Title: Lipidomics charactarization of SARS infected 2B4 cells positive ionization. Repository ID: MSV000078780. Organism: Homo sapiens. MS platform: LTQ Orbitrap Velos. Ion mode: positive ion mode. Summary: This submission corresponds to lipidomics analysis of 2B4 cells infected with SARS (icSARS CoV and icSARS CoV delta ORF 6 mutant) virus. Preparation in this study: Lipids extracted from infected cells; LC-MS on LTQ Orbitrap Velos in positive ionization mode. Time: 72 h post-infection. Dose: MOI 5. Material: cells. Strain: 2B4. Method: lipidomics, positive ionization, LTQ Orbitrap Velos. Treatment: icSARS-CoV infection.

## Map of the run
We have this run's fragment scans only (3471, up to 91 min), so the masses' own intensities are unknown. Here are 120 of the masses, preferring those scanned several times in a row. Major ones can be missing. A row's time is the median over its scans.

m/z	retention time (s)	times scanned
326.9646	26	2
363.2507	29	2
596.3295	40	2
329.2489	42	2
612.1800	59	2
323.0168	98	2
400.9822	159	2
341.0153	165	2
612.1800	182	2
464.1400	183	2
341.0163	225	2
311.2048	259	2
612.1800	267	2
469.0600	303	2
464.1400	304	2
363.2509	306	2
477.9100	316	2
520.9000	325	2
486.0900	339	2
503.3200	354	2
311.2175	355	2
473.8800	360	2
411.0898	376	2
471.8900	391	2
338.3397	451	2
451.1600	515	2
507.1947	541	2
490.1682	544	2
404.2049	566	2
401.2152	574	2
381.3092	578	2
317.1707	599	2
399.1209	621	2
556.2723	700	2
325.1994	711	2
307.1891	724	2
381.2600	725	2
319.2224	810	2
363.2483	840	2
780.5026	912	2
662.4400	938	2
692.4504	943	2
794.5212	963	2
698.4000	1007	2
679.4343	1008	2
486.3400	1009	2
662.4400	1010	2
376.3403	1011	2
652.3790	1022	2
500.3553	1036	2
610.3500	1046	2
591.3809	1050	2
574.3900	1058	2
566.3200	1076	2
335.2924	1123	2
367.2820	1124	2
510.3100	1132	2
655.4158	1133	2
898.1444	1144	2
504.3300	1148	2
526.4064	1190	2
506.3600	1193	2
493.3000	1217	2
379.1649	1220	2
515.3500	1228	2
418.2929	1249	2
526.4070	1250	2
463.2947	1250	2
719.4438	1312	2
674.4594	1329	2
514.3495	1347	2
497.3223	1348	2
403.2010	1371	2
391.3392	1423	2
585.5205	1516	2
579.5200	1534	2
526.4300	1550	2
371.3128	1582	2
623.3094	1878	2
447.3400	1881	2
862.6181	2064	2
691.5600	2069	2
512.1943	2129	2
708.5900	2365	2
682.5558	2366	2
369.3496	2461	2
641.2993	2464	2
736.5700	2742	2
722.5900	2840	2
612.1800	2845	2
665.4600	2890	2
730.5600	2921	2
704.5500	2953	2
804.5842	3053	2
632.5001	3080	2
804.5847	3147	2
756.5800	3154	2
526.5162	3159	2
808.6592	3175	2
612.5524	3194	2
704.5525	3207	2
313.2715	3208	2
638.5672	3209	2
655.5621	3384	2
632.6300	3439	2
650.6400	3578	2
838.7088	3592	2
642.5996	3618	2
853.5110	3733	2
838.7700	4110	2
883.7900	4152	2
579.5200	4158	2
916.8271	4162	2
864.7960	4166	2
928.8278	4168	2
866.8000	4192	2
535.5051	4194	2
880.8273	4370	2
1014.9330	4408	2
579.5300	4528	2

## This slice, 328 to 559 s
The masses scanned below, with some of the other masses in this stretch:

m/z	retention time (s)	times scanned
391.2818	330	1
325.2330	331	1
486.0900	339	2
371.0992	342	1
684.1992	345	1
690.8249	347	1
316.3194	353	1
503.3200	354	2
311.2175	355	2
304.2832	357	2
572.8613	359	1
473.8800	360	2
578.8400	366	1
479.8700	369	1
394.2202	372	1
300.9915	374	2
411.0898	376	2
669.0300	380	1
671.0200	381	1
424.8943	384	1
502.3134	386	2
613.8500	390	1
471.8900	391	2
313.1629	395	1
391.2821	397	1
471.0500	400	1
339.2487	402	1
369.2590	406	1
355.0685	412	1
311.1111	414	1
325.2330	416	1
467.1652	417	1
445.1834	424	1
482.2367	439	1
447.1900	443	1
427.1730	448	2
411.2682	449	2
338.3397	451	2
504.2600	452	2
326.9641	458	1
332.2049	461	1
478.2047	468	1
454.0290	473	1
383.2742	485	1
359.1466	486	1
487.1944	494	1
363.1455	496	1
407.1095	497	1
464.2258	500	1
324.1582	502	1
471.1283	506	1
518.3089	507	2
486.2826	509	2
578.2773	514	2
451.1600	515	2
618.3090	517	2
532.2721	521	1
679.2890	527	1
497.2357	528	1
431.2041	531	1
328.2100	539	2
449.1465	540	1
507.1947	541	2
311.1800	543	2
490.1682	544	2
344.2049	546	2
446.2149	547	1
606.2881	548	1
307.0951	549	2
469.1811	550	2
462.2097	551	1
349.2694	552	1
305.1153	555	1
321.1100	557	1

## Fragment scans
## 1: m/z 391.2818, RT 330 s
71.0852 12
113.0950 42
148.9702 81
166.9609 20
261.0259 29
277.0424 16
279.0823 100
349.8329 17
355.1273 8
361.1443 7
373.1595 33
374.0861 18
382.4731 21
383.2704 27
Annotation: Best ion formula, uncertain: C24H39O4+. Some main peaks are unassigned, so the spectrum may be mixed.

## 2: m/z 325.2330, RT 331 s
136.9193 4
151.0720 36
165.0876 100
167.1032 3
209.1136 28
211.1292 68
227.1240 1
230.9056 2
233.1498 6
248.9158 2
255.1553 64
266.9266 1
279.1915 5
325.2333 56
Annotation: Formula candidates: C17H34NaO4+ 0.24.

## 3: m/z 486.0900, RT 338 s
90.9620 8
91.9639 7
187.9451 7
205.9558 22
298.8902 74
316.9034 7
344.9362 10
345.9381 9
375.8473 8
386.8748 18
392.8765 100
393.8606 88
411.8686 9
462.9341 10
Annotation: Likely inorganic or metal-containing ion.

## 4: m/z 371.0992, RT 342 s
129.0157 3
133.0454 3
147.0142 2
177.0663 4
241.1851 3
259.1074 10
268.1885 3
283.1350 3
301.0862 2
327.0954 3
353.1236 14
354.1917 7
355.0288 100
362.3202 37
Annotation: Likely siloxane background ion. A better scan would help confirm this.

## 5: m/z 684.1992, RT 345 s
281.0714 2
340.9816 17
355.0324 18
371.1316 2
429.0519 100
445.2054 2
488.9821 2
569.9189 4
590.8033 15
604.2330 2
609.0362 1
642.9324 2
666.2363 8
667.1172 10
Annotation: Likely siloxane background ion. A better scan would help confirm this.

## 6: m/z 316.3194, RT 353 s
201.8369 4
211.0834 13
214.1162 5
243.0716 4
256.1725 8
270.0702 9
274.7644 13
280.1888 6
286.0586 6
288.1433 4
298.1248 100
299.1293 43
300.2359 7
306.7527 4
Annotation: Best ion formula, uncertain: C19H42NO2+. Some main peaks are unassigned, so the spectrum may be mixed.

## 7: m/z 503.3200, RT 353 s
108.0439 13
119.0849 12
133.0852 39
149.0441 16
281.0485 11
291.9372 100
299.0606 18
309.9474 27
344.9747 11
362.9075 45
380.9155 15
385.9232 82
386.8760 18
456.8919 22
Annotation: By mass alone: 133.0852 C6H13O3+, 119.0849 C9H11+, 108.0439 C6H6NO+.

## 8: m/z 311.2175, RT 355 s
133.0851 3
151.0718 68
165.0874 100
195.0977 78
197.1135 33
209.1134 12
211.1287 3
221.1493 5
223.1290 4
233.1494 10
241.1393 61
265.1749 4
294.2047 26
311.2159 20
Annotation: Formula candidates: C16H32NaO4+ 0.10.

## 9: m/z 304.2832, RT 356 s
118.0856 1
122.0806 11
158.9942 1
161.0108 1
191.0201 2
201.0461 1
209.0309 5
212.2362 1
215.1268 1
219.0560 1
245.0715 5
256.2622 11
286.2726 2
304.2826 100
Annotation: Best ion formula, uncertain: C17H38NO3+.
Peaks:
- 118.0856: C5H12NO2+
- 122.0806: C4H12NO3+
- 212.2362: C14H30N+
- 256.2622: C16H34NO+
- 286.2726: C17H36NO2+
- 304.2826: C17H38NO3+ precursor

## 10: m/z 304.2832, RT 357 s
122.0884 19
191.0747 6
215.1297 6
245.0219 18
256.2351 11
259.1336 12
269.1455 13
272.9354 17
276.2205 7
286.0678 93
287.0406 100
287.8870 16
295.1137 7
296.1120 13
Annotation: Best ion formula, uncertain: C17H38NO3+. A better scan would help confirm this. Some main peaks are unassigned, so the spectrum may be mixed.

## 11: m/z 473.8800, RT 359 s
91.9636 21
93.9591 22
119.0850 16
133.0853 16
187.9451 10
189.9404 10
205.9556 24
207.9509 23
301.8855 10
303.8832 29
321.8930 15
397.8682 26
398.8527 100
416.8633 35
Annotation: Likely inorganic or metal-containing ion.

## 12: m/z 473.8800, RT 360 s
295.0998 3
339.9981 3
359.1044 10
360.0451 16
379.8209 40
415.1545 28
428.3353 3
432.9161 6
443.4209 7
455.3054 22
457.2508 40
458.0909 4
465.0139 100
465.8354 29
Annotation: Likely inorganic or metal-containing ion. A better scan would help confirm this.

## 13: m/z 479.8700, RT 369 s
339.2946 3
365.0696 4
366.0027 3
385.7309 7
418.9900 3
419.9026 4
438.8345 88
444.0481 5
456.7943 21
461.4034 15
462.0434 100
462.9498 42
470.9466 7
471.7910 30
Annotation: Likely inorganic or metal-containing ion. A better scan would help confirm this.

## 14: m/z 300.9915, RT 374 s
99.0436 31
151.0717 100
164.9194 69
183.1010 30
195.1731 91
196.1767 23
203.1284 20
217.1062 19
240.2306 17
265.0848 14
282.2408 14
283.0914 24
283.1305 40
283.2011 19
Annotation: By mass alone: 99.0436 C5H7O2+.

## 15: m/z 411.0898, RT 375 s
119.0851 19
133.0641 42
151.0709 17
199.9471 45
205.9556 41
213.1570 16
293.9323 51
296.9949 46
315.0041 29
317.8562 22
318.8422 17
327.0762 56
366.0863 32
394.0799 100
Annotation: By mass alone: 119.0851 C9H11+.

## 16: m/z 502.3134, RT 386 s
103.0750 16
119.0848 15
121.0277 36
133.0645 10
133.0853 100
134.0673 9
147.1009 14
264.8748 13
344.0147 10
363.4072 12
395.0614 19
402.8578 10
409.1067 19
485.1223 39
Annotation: By mass alone: 147.1009 C7H15O3+, 133.0853 C6H13O3+, 119.0848 C9H11+, 103.0750 C5H11O2+.

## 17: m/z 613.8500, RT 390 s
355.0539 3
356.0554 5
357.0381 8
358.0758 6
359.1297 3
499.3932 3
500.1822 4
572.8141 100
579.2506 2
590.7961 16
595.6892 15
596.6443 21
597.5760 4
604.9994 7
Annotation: Likely inorganic or metal-containing ion.

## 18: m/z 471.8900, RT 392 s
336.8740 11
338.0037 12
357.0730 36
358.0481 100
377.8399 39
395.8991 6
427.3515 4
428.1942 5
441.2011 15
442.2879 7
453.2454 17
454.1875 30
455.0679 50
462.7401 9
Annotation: Likely inorganic or metal-containing ion. A better scan would help confirm this.

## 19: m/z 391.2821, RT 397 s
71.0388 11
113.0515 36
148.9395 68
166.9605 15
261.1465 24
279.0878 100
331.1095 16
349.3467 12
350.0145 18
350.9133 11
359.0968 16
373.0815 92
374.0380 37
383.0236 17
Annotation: Best ion formula, uncertain: C24H39O4+. Some main peaks are unassigned, so the spectrum may be mixed.

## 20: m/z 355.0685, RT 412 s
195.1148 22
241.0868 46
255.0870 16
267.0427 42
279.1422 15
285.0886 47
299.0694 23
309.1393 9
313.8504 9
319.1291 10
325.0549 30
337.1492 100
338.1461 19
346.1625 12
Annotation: Likely siloxane background ion. A better scan would help confirm this.

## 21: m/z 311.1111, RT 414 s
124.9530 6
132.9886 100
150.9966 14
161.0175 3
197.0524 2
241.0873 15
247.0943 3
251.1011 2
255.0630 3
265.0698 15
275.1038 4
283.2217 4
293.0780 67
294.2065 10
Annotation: Best ion formula, uncertain: C16H15N4O3+. A better scan would help confirm this. Some main peaks are unassigned, so the spectrum may be mixed.

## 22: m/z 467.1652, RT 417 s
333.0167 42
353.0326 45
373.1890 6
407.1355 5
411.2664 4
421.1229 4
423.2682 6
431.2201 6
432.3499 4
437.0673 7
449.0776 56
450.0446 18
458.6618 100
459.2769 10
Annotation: Best ion formula, uncertain: C24H28NaO8+. A better scan would help confirm this. Some main peaks are unassigned, so the spectrum may be mixed.

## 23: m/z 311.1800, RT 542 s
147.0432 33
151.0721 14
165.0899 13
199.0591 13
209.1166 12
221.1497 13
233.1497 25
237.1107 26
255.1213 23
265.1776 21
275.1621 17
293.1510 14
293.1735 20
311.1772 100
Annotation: No annotation.

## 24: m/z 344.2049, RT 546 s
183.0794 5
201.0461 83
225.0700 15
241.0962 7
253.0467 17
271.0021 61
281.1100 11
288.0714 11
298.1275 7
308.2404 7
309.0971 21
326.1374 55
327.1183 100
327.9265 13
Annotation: Best ion formula, uncertain: C17H30NO6+. A better scan would help confirm this. Some main peaks are unassigned, so the spectrum may be mixed.

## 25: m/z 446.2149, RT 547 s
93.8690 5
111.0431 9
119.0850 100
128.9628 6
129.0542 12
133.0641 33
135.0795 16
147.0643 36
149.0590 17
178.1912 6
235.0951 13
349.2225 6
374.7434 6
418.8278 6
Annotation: Best ion formula, uncertain: C24H32NO7+. A better scan would help confirm this.
Peaks:
- 111.0431: C6H7O2+
- 119.0850: C9H11+
- 129.0542: C6H9O3+
- 133.0641: C9H9O+
- 135.0795: C9H11O+
- 147.0643: C6H11O4+
- 149.0590: C9H9O2+
- 235.0951: C13H15O4+

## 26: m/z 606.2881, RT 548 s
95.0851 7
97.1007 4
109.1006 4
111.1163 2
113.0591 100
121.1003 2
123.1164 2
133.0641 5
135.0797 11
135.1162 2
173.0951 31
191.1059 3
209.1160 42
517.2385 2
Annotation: Ion C31H44NO11+, likely [M+NH4]+ of C31H40O11; structure open.
Peaks:
- 95.0851: C7H11+
- 109.1006: C8H13+
- 113.0591: C6H9O2+
- 133.0641: C9H9O+
- 135.0797: C9H11O+
- 173.0951: C12H13O+
- 209.1160: C12H17O3+

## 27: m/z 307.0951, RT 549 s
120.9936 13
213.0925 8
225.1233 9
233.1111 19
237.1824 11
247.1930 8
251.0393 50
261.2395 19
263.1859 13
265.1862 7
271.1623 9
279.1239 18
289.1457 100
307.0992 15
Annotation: Ion formula C19H15O4+; adduct and structure open. A better scan would help confirm this. Some main peaks are unassigned, so the spectrum may be mixed.

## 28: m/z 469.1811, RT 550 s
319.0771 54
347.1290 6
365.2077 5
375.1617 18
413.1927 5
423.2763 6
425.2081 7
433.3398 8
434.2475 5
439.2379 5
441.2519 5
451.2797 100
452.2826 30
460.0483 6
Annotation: Best ion formula, uncertain: C24H30NaO8+. A better scan would help confirm this.

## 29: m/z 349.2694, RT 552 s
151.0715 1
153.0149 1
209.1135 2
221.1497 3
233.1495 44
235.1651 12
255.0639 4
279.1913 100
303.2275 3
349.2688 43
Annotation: Formula candidates: C20H38NaO3+ 0.24.

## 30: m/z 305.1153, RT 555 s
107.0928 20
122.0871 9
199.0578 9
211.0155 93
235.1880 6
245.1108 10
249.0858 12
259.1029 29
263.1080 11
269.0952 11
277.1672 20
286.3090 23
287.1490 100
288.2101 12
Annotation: Ion formula C20H17O3+; adduct and structure open. A better scan would help confirm this. Some main peaks are unassigned, so the spectrum may be mixed.

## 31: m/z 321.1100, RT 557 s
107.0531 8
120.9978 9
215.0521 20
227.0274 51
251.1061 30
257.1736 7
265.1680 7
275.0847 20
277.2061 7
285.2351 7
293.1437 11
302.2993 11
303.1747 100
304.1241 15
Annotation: Ion formula C20H17O4+; adduct and structure open. A better scan would help confirm this. Some main peaks are unassigned, so the spectrum may be mixed.

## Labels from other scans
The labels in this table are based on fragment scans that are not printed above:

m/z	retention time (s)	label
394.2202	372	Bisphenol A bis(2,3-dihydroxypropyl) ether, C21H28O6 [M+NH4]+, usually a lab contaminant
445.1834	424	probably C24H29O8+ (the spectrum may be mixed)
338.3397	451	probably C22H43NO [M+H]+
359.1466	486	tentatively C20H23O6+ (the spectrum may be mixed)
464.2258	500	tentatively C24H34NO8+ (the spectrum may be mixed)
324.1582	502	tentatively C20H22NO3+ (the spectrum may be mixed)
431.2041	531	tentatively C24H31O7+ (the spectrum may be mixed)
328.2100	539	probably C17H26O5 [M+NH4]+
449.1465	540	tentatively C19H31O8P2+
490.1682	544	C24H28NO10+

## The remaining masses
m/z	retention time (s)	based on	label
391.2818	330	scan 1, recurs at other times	tentatively C24H39O4+ (the spectrum may be mixed) (perhaps background, or a peak's tail)
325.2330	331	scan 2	unknown
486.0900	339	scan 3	probably an inorganic or metal-containing ion
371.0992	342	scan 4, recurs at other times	probably a siloxane background ion (perhaps background, or a peak's tail)
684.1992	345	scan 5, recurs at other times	probably a siloxane background ion (perhaps background, or a peak's tail)
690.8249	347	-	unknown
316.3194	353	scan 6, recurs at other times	tentatively C19H42NO2+ (the spectrum may be mixed) (perhaps background, or a peak's tail)
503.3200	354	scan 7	unknown
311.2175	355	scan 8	unknown
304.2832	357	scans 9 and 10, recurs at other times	tentatively C17H38NO3+ (perhaps background, or a peak's tail)
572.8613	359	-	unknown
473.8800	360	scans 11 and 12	probably an inorganic or metal-containing ion
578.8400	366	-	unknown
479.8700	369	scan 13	probably an inorganic or metal-containing ion
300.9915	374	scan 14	unknown
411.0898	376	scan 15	unknown
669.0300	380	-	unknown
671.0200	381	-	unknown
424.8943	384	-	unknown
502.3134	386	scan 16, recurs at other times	unknown (perhaps background, or a peak's tail)
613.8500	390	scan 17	probably an inorganic or metal-containing ion
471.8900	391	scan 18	probably an inorganic or metal-containing ion
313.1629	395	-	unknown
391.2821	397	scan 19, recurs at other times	tentatively C24H39O4+ (the spectrum may be mixed) (perhaps background, or a peak's tail)
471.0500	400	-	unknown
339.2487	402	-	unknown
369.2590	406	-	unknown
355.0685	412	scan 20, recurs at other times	probably a siloxane background ion (perhaps background, or a peak's tail)
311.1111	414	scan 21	tentatively C16H15N4O3+ (the spectrum may be mixed)
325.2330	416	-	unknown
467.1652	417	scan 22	tentatively C24H28NaO8+ (the spectrum may be mixed)
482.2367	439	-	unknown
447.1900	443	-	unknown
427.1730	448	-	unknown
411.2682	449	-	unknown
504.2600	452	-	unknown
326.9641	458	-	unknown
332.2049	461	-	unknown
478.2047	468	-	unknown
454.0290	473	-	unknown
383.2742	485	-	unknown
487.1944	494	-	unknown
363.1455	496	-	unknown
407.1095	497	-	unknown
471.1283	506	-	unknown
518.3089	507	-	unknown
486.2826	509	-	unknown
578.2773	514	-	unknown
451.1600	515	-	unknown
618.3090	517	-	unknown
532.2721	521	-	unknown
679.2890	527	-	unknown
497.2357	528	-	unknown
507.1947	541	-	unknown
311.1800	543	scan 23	unknown
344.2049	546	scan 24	tentatively C17H30NO6+ (the spectrum may be mixed)
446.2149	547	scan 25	tentatively C24H32NO7+
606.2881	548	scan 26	probably C31H40O11 [M+NH4]+
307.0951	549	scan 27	probably C19H15O4+ (the spectrum may be mixed)
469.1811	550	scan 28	tentatively C24H30NaO8+
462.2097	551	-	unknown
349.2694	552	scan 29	unknown
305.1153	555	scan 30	probably C20H17O3+ (the spectrum may be mixed)
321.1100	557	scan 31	probably C20H17O4+ (the spectrum may be mixed)